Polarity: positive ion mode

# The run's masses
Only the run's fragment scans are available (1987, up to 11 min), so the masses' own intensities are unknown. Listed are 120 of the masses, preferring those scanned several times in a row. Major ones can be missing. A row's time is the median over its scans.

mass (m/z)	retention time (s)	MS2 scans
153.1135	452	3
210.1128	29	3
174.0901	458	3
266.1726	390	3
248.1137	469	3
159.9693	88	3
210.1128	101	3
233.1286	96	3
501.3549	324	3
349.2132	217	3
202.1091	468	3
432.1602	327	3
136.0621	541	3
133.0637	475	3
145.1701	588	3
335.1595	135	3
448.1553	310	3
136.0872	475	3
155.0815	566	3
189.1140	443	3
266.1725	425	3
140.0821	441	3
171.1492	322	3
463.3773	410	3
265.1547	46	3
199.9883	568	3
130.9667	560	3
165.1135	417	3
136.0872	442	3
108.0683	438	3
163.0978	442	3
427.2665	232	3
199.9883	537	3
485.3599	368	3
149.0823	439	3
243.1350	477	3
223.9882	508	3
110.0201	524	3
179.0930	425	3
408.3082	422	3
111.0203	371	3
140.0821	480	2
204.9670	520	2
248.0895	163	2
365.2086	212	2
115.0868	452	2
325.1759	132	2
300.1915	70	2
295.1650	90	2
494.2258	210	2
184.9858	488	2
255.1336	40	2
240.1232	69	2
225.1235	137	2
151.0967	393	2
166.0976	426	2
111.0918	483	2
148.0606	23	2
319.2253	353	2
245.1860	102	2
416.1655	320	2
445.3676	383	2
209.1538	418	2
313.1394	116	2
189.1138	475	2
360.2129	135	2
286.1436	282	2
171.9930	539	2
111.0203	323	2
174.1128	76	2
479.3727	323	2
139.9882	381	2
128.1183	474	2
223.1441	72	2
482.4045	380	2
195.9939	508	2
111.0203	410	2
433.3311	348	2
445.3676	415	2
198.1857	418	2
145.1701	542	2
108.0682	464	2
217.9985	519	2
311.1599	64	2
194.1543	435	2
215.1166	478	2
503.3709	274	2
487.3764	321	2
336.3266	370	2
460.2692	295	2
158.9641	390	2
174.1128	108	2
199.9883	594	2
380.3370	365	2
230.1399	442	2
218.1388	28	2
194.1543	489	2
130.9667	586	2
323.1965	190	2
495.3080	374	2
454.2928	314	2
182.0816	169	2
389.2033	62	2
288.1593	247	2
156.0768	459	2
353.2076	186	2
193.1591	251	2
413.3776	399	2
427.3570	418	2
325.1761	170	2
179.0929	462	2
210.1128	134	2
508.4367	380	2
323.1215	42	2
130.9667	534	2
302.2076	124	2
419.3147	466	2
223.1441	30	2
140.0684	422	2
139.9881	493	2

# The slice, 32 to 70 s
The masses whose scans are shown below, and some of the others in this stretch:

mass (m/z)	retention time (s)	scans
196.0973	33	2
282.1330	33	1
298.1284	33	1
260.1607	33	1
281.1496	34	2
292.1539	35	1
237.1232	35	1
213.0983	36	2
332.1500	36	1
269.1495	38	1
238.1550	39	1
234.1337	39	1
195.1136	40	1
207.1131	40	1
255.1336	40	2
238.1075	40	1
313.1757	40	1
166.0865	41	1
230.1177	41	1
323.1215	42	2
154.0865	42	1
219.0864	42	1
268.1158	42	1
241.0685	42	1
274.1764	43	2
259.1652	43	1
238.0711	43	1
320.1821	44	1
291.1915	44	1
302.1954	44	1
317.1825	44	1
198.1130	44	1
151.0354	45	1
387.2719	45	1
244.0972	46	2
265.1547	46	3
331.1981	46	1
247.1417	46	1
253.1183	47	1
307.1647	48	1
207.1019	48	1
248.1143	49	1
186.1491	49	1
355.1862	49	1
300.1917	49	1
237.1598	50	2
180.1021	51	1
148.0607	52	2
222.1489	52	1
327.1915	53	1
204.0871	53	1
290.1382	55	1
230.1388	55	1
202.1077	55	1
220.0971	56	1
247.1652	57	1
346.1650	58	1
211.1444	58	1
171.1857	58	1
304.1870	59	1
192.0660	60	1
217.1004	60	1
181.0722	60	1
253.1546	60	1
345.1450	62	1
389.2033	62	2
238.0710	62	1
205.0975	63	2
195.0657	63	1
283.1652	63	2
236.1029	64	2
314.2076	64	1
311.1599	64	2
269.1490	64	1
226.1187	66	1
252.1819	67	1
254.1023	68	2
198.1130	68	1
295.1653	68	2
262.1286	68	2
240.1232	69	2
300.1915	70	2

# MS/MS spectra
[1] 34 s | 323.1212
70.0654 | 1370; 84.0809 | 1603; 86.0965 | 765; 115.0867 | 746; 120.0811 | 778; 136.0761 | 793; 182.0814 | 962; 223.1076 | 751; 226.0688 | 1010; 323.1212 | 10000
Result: Low-mass fragments fit 136.0761 C8H10NO+, 120.0811 C8H10N+, 115.0867 C5H11N2O+, 86.0965 C5H12N+, 84.0809 C5H10N+, 70.0654 C4H8N+.

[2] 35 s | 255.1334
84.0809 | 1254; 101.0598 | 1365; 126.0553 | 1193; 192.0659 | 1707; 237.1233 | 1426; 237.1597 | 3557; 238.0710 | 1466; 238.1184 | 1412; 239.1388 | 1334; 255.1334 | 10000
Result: Best ion formula, uncertain: C12H19N2O4+. A better scan would help confirm this. Estimated probability 0.81.
Peak formulas, by exact mass:
  255.1334 precursor
  237.1233 C12H17N2O3+ (H2O lost)
  192.0659 C10H10NO3+
  126.0553 C6H8NO2+ (C6H11NO2 lost)
  101.0598 C5H9O2+ (C7H10N2O2 lost)
  84.0809 C5H10N+ (C7H9NO4 lost)

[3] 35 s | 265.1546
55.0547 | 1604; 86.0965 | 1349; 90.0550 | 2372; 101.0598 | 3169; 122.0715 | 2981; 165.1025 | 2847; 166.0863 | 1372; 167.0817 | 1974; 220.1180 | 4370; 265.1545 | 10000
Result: Best ion formula, uncertain: C14H21N2O3+. A better scan would help confirm this. Estimated probability 0.89.
Peak formulas, by exact mass:
  265.1545 precursor
  167.0817 C8H11N2O2+ (C6H10O lost)
  166.0863 C9H12NO2+ (C5H9NO lost)
  165.1025 C9H13N2O+ (C5H8O2 lost)
  101.0598 C5H9O2+ (C9H12N2O lost)
  90.0550 C3H8NO2+ (C11H13NO lost)
  86.0965 C5H12N+ (C9H9NO3 lost)
  55.0547 C4H7+

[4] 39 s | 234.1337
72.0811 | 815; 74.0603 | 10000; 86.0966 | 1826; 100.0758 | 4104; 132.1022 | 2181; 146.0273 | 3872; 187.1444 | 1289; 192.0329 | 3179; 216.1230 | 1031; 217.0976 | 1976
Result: C10H20NO5+; most likely C10H19NO5 as [M+H]+. No structure assigned. Estimated probability 0.89.
Peak formulas, by exact mass:
  216.1230 C10H18NO4+ (H2O lost)
  132.1022 C6H14NO2+ (C4H6O3 lost)
  100.0758 C5H10NO+ (C5H10O4 lost)
  86.0966 C5H12N+ (C5H8O5 lost)
  74.0603 C3H8NO+ (C7H12O4 lost)
  72.0811 C4H10N+ (C6H10O5 lost)

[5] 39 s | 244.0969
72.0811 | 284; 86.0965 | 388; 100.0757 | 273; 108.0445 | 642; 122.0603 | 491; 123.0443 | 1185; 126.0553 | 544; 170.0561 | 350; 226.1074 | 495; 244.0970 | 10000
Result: C14H14NO3+; most likely C14H13NO3 as [M+H]+. No structure assigned. Estimated probability 0.79.
Peak formulas, by exact mass:
  244.0970 precursor
  126.0553 C6H8NO2+ (C8H6O lost)
  123.0443 C7H7O2+ (C7H7NO lost)
  122.0603 C7H8NO+ (C7H6O2 lost)
  108.0445 C6H6NO+ (C8H8O2 lost)

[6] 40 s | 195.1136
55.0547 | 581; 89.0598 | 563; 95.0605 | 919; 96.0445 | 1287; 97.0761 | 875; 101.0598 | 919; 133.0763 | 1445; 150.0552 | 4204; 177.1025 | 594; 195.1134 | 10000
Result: Best ion formula, uncertain: C10H15N2O2+. Estimated probability 0.78.
Peak formulas, by exact mass:
  195.1134 precursor
  177.1025 C10H13N2O+ (H2O lost)
  150.0552 C8H8NO2+ (C2H7N lost)
  133.0763 C8H9N2+ (C2H6O2 lost)
  101.0598 C5H9O2+ (C5H6N2 lost)
  97.0761 C5H9N2+ (C5H6O2 lost)
  96.0445 C5H6NO+ (C5H9NO lost)
  95.0605 C5H7N2+ (C5H8O2 lost)
  55.0547 C4H7+ (C6H8N2O2 lost)

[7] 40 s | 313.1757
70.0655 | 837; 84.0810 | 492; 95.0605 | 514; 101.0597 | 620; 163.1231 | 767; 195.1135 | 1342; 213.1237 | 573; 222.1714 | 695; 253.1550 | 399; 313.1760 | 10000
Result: C15H25N2O5+; most likely C15H24N2O5 as [M+H]+. No structure assigned. Estimated probability 0.80.
Candidates for C15H24N2O5 [M+H]+, with the chance of each:
  CC(C)(C)OC(=O)N1CCCC1C(=O)N1CCCC1C(=O)O, p=0.15
  not listed, p=0.85
Peak formulas, by exact mass:
  313.1760 precursor
  253.1550 C13H21N2O3+ (C2H4O2 lost)
  213.1237 C10H17N2O3+ (C5H8O2 lost)
  195.1135 C10H15N2O2+ (C5H10O3 lost)
  163.1231 C10H15N2+ (C5H10O5 lost)
  101.0597 C5H9O2+
  95.0605 C5H7N2+
  84.0810 C5H10N+
  70.0655 C4H8N+

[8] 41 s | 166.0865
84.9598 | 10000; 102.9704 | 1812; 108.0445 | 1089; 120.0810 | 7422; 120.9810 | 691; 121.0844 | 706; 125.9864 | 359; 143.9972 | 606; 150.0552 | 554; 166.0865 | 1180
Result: [M+H]+ of C9H11NO2, probably Phenylalanine, NC(Cc1ccccc1)C(=O)O. Some main peaks are unassigned, so the spectrum may be mixed.

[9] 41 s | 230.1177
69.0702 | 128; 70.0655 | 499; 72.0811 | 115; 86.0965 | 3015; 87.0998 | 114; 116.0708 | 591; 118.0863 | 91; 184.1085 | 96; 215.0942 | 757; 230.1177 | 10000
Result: Composition C14H16NO2+; not identified further.

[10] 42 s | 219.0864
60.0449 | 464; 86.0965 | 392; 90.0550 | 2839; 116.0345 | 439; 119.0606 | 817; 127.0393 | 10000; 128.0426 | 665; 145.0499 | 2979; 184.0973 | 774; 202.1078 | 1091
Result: Best ion formula, uncertain: C9H15O6+. Estimated probability 0.78.
Peak formulas, by exact mass:
  145.0499 C6H9O4+ (C3H6O2 lost)
  127.0393 C6H7O3+ (C3H8O3 lost)

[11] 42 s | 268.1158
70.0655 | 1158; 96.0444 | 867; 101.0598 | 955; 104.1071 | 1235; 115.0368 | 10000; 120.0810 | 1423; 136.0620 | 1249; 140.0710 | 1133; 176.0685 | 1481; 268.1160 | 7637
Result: Tentative formulas, best first: C11H19NNaO5+ 0.24. Low-mass fragments fit 140.0710 C7H10NO2+, 136.0620 C5H6N5+, 104.1071 C5H14NO+, 101.0598 C5H9O2+, 96.0444 C5H6NO+, 70.0655 C4H8N+.

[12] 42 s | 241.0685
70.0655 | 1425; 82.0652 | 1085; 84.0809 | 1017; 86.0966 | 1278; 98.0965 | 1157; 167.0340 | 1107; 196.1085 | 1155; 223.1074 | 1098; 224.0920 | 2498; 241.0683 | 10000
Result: Low-mass fragments fit 82.0652 C5H8N+, 70.0655 C4H8N+.

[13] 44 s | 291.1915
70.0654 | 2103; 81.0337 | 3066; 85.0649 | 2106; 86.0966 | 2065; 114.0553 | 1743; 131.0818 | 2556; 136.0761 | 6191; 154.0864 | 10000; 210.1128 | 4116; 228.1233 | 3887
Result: Tentative formulas, best first: C13H27N2O5+ 0.52. The first would be C13H26N2O5 as [M+H]+. Under C13H27N2O5+: fragment formulas: 228.1233 C11H18NO4+, 210.1128 C11H16NO3+, 154.0864 C8H12NO2+, 136.0761 C8H10NO+, 131.0818 C5H11N2O2+, 114.0553 C5H8NO2+, 86.0966 C5H12N+, 85.0649 C5H9O+, 81.0337 C5H5O+, 70.0654 C4H8N+.

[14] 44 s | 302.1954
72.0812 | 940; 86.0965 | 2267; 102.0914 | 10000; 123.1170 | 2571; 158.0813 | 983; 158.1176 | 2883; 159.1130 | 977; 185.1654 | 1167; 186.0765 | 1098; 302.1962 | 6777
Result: C15H28NO5+; most likely C15H27NO5 as [M+H]+. No structure assigned. A better scan would help confirm this. Estimated probability 0.78.
Candidates for C15H27NO5 [M+H]+, with the chance of each:
  CC1(C)CC(OC(=O)CCC(=O)O)CC(C)(C)N1CCO, p=0.46
  CC1(C)CC(O)CC(C)(C)N1CCOC(=O)CCC(=O)O, p=0.03
  CCON1C(C)(C)CC(OC(=O)CCC(=O)O)CC1(C)C, p=0.03
  not listed, p=0.48
Peak formulas, by exact mass:
  302.1962 precursor
  186.0765 C8H12NO4+ (C7H16O lost)
  158.1176 C8H16NO2+ (C7H12O3 lost)
  158.0813 C7H12NO3+ (C8H16O2 lost)
  123.1170 C9H15+ (C6H13NO5 lost)
  102.0914 C5H12NO+
  86.0965 C5H12N+
  72.0812 C4H10N+

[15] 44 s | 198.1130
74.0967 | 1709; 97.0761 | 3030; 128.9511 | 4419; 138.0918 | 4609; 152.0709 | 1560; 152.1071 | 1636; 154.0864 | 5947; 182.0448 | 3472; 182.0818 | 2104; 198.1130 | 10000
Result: Best ion formula, uncertain: C10H16NO3+. This ion alone may not settle the call. Estimated probability 0.60.
Peak formulas, by exact mass:
  198.1130 precursor
  182.0818 C9H12NO3+ (CH4 lost)
  154.0864 C8H12NO2+ (C2H4O lost)
  152.1071 C9H14NO+ (CH2O2 lost)
  152.0709 C8H10NO2+ (C2H6O lost)
  138.0918 C8H12NO+ (C2H4O2 lost)
  74.0967 C4H12N+ (C6H4O3 lost)

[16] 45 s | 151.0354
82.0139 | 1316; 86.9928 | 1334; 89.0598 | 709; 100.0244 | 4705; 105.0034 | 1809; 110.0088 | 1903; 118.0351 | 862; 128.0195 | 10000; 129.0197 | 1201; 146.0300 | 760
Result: Likely magnesium adduct ion: MgC5H7N2O2+. Estimated probability 0.79.

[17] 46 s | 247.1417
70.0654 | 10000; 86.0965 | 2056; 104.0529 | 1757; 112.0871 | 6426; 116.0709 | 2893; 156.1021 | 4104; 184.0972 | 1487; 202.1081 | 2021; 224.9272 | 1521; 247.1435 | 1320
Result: Low-mass fragments fit 156.1021 C8H14NO2+, 116.0709 C5H10NO2+, 112.0871 C5H10N3+, 86.0965 C5H12N+, 70.0654 C4H8N+.

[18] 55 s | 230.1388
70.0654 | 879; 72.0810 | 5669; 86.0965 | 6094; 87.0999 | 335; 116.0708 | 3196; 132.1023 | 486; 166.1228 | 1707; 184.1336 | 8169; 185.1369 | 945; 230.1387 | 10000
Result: Composition C11H20NO4+; not identified further. Estimated probability 1.00. Likely class: Carboxylic acids and derivatives.
Peak formulas, by exact mass:
  230.1387 precursor
  184.1336 C10H18NO2+ (CH2O2 lost)
  166.1228 C10H16NO+ (CH2O2 + H2O lost)
  132.1023 C6H14NO2+ (C5H6O2 lost)
  116.0708 C5H10NO2+ (C6H10O2 lost)
  86.0965 C5H12N+ (C6H8O4 lost)
  72.0810 C4H10N+ (C7H10O4 lost)
  70.0654 C4H8N+ (C7H12O4 lost)

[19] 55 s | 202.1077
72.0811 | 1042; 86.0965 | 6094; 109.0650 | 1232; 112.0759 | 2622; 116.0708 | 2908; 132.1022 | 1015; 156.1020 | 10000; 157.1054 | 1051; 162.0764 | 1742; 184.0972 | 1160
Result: Composition C9H16NO4+; not identified further. Estimated probability 0.99. Likely class: Carboxylic acids and derivatives.
Peak formulas, by exact mass:
  184.0972 C9H14NO3+ (H2O lost)
  162.0764 C6H12NO4+ (C3H4 lost)
  156.1020 C8H14NO2+ (CH2O2 lost)
  132.1022 C6H14NO2+ (C3H2O2 lost)
  116.0708 C5H10NO2+ (C4H6O2 lost)
  112.0759 C6H10NO+ (C3H6O3 lost)
  109.0650 C7H9O+ (C2H7NO3 lost)
  86.0965 C5H12N+ (C4H4O4 lost)
  72.0811 C4H10N+ (C5H6O4 lost)

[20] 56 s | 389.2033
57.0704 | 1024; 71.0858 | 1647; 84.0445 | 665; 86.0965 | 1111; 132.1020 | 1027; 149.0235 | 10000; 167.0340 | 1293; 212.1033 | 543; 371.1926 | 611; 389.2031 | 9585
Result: C16H29N4O7+; most likely C16H28N4O7 as [M+H]+. No structure assigned. Estimated probability 0.95.
Peak formulas, by exact mass:
  389.2031 precursor
  371.1926 C16H27N4O6+ (H2O lost)
  212.1033 C9H14N3O3+ (C7H15NO4 lost)
  167.0340 C8H7O4+
  149.0235 C8H5O3+
  132.1020 C6H14NO2+
  86.0965 C5H12N+
  84.0445 C4H6NO+
  71.0858 C5H11+
  57.0704 C4H9+

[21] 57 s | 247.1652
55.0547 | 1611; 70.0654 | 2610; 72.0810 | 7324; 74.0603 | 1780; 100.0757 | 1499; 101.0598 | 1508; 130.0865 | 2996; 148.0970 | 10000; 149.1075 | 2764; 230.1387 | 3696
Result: C11H23N2O4+; most likely C11H22N2O4 as [M+H]+. No structure assigned. Estimated probability 0.97.
Peak formulas, by exact mass:
  230.1387 C11H20NO4+ (NH3 lost)
  149.1075 C9H13N2+
  148.0970 C6H14NO3+ (C5H9NO lost)
  130.0865 C6H12NO2+ (C5H11NO2 lost)
  101.0598 C5H9O2+ (C6H14N2O2 lost)
  100.0757 C5H10NO+ (C6H13NO3 lost)
  74.0603 C3H8NO+ (C8H15NO3 lost)
  72.0810 C4H10N+ (C7H13NO4 lost)
  70.0654 C4H8N+ (C7H15NO4 lost)
  55.0547 C4H7+ (C7H16N2O4 lost)

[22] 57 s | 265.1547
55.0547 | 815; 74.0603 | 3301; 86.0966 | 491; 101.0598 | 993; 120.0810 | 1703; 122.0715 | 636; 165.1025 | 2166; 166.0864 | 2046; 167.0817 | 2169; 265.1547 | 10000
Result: Composition C14H21N2O3+; not identified further. Estimated probability 1.00. Likely class: Carboxylic acids and derivatives.
Peak formulas, by exact mass:
  265.1547 precursor
  167.0817 C8H11N2O2+ (C6H10O lost)
  166.0864 C9H12NO2+ (C5H9NO lost)
  165.1025 C9H13N2O+ (C5H8O2 lost)
  120.0810 C8H10N+ (C6H11NO3 lost)
  101.0598 C5H9O2+ (C9H12N2O lost)
  86.0966 C5H12N+ (C9H9NO3 lost)
  74.0603 C3H8NO+ (C11H13NO2 lost)
  55.0547 C4H7+

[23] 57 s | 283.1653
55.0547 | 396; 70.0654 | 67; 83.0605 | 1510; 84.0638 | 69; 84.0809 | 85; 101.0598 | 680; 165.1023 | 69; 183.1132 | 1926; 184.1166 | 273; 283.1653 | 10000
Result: Best ion formula, uncertain: C14H23N2O4+. Estimated probability 0.62.
Candidates for C14H23N2O4 [M]+, with the chance of each:
  Cc1n(CCCCC(=O)O)cc[n+]1CCCCC(=O)O (in silico), p=0.16
  not listed, p=0.84
Peak formulas, by exact mass:
  283.1653 precursor
  183.1132 C9H15N2O2+ (C5H8O2 lost)
  101.0598 C5H9O2+ (C9H14N2O2 lost)
  84.0809 C5H10N+ (C9H13NO4 lost)
  83.0605 C4H7N2+
  55.0547 C4H7+

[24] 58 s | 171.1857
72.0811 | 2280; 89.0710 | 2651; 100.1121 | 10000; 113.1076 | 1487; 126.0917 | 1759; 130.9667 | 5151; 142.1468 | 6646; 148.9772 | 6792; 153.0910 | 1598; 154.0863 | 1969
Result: C10H23N2+; most likely C10H22N2 as [M+H]+. No structure assigned. Some main peaks are unassigned, so the spectrum may be mixed.

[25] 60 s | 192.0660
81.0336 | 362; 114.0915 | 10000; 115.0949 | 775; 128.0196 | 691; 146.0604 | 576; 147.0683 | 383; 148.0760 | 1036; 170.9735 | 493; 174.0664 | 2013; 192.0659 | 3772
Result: Composition C10H10NO3+; not identified further. A better scan would help confirm this. Some main peaks are unassigned, so the spectrum may be mixed.

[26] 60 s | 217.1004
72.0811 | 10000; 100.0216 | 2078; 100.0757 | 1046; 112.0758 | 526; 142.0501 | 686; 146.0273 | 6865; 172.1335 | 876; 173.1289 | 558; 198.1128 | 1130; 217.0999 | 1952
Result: C9H17N2O2S+; most likely C9H16N2O2S as [M+H]+. No structure assigned. Estimated probability 0.71. Likely class: Carboxylic acids and derivatives.
Peak formulas, by exact mass:
  217.0999 precursor
  173.1289 C8H17N2O2+ (CS lost)
  146.0273 C5H8NO2S+ (C4H9N lost)
  112.0758 C6H10NO+ (C3H7NOS lost)
  100.0757 C5H10NO+ (C4H7NOS lost)
  100.0216 C4H6NS+ (C5H11NO2 lost)
  72.0811 C4H10N+ (C5H7NO2S lost)

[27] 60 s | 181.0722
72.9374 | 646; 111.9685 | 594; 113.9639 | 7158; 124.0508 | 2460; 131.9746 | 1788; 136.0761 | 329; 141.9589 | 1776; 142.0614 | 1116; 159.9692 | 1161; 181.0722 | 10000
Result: Composition C7H9N4O2+; not identified further.

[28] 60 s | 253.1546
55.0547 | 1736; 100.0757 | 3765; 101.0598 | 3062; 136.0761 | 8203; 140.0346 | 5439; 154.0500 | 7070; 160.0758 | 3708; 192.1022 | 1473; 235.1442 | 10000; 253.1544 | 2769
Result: Best ion formula, uncertain: C13H21N2O3+. The call may need more than this one scan. Estimated probability 0.61.
Candidates for C13H17NO3 [M+NH4]+, with the chance of each:
  Phe-C4:0, CCCC(=O)NC(Cc1ccccc1)C(=O)O, p=0.41
  not listed, p=0.59
Peak formulas, by exact mass:
  253.1544 precursor
  235.1442 C13H19N2O2+ (H2O lost)
  192.1022 C11H14NO2+ (C2H7NO lost)
  160.0758 C10H10NO+
  154.0500 C7H8NO3+ (C6H13N lost)
  140.0346 C6H6NO3+ (C7H15N lost)
  136.0761 C8H10NO+ (C5H11NO2 lost)
  101.0598 C5H9O2+ (C8H12N2O lost)
  100.0757 C5H10NO+ (C8H11NO2 lost)
  55.0547 C4H7+ (C9H14N2O3 lost)

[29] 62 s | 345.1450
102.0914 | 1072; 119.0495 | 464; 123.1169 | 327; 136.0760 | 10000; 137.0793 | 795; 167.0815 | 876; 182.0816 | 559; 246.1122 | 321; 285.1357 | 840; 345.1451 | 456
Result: Formula C18H20N2O5, ion [M+H]+. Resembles Tyr-Tyr (NC(Cc1ccc(O)cc1)C(=O)NC(Cc1ccc(O)cc1)C(=O)O) but not peak for peak; possibly an isomer. Belongs to Organic acids and derivatives / Carboxylic acids and derivatives.
Peak formulas, by exact mass:
  345.1451 precursor
  182.0816 C9H12NO3+ (C9H9NO2 lost)
  136.0760 C8H10NO+
  123.1169 C9H15+
  119.0495 C8H7O+
  102.0914 C5H12NO+

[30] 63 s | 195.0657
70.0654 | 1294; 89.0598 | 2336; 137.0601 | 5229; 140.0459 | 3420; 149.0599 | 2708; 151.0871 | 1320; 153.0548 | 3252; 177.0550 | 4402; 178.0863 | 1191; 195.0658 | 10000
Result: Losses from the precursor: H2O to 177.0550, C2H2O to 153.0548, CH2O2 to 149.0599. Low-mass fragments fit 153.0548 C8H9O3+, 140.0459 C5H6N3O2+, 137.0601 C8H9O2+, 89.0598 C4H9O2+.

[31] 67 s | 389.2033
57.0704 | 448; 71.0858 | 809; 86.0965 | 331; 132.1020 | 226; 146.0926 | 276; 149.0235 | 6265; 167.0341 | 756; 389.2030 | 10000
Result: C16H29N4O7+; most likely C16H28N4O7 as [M+H]+. No structure assigned. A better scan would help confirm this. Estimated probability 0.86.
Peak formulas, by exact mass:
  389.2030 precursor
  167.0341 C8H7O4+
  149.0235 C8H5O3+
  146.0926 C5H12N3O2+
  86.0965 C5H12N+
  71.0858 C5H11+
  57.0704 C4H9+

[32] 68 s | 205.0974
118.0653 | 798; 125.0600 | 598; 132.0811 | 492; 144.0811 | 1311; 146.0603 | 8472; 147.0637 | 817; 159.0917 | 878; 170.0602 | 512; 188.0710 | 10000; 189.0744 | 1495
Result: [M+H]+, C11H12N2O2, NC(Cc1c[nH]c2ccccc12)C(=O)O, Tryptophan [level 2] Could also be O=C(O)CNCc1c[nH]c2ccccc12. Compound class: Indoles and derivatives.
Peak formulas, by exact mass:
  188.0710 C11H10NO2+ (NH3 lost)
  170.0602 C11H8NO+ (H2O + NH3 lost)
  159.0917 C10H11N2+ (CH2O2 lost)
  146.0603 C9H8NO+ (C2H5NO lost)
  144.0811 C10H10N+ (CH3NO2 lost)
  132.0811 C9H10N+ (C2H3NO2 lost)
  118.0653 C8H8N+ (C3H5NO2 lost)

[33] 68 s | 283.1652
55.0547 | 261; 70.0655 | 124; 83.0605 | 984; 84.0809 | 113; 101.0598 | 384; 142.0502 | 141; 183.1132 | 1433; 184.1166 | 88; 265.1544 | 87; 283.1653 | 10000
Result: Best ion formula, uncertain: C14H23N2O4+. Estimated probability 0.62.
Candidates for C14H23N2O4 [M]+, with the chance of each:
  Cc1n(CCCCC(=O)O)cc[n+]1CCCCC(=O)O (in silico), p=0.16
  not listed, p=0.84
Peak formulas, by exact mass:
  283.1653 precursor
  265.1544 C14H21N2O3+ (H2O lost)
  183.1132 C9H15N2O2+ (C5H8O2 lost)
  142.0502 C6H8NO3+ (C8H15NO lost)
  101.0598 C5H9O2+ (C9H14N2O2 lost)
  84.0809 C5H10N+ (C9H13NO4 lost)
  83.0605 C4H7N2+
  70.0655 C4H8N+
  55.0547 C4H7+

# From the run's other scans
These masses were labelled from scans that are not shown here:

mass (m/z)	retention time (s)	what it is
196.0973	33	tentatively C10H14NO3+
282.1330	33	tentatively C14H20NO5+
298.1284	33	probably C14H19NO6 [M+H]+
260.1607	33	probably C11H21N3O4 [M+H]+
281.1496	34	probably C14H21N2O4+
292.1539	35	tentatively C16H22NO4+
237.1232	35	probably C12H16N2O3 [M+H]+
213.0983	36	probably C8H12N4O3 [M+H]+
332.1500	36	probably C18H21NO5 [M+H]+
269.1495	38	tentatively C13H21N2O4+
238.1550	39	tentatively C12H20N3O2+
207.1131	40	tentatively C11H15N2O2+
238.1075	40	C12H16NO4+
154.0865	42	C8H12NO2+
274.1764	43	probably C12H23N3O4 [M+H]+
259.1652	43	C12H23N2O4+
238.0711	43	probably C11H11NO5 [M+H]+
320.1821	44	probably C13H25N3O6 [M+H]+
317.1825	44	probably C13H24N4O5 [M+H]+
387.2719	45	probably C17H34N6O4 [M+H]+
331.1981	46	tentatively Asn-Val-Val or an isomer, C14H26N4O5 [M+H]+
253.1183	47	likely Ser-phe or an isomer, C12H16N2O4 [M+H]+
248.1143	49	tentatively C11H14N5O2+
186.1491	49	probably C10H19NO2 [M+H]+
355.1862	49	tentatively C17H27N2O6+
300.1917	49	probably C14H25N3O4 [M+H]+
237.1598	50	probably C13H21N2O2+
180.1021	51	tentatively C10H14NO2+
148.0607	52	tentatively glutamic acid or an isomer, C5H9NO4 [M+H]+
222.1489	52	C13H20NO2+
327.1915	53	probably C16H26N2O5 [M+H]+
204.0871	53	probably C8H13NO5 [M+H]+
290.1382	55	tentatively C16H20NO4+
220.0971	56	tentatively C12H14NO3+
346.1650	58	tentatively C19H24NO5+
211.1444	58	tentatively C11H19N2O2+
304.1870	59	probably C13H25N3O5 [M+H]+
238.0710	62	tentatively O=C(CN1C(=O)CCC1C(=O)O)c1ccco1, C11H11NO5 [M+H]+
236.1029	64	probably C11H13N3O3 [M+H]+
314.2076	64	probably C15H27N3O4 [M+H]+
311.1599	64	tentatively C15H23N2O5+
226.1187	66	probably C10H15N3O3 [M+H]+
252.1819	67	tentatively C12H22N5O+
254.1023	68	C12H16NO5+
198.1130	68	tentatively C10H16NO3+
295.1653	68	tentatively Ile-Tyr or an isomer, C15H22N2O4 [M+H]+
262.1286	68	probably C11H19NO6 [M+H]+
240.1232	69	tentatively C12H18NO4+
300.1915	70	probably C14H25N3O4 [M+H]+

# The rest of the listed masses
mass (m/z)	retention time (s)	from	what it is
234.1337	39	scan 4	probably C10H19NO5 [M+H]+
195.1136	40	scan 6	tentatively C10H15N2O2+
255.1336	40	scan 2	tentatively C12H19N2O4+
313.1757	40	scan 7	probably C15H24N2O5 [M+H]+
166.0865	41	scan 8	likely Phenylalanine, C9H11NO2 [M+H]+ (the spectrum may be mixed)
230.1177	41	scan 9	probably C14H16NO2+
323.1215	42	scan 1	unlabelled
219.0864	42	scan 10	tentatively C9H15O6+
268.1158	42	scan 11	unlabelled
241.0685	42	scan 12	unlabelled
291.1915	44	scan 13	unlabelled
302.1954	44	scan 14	probably C15H27NO5 [M+H]+
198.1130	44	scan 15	tentatively C10H16NO3+
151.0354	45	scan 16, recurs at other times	probably a magnesium adduct ion (perhaps background, or a peak's tail)
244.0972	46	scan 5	probably C14H13NO3 [M+H]+
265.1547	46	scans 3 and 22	tentatively C14H21N2O3+
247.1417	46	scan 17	unlabelled
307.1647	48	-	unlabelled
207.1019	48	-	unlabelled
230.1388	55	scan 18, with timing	probably [M+H-NH3]+ of the molecule that gives 247.1652 (C11H22N2O4)
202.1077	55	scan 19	C9H16NO4+
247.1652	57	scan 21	probably C11H22N2O4 [M+H]+
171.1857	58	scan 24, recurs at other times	probably C10H22N2 [M+H]+ (the spectrum may be mixed) (perhaps background, or a peak's tail)
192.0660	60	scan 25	probably C10H10NO3+ (the spectrum may be mixed)
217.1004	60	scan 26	probably C9H16N2O2S [M+H]+
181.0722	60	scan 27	probably C7H9N4O2+
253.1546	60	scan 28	tentatively C13H21N2O3+
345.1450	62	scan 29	tentatively Tyr-Tyr or an isomer, C18H20N2O5 [M+H]+
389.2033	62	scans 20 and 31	probably C16H28N4O7 [M+H]+
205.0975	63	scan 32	putatively Tryptophan or an isomer, C11H12N2O2 [M+H]+
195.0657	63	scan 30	unlabelled
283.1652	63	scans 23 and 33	tentatively C14H23N2O4+
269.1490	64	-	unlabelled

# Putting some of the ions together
- At 57 s, 2 masses probably come from one molecule, C11H22N2O4: 247.1652 [M+H]+ and 230.1388 [M+H-NH3]+.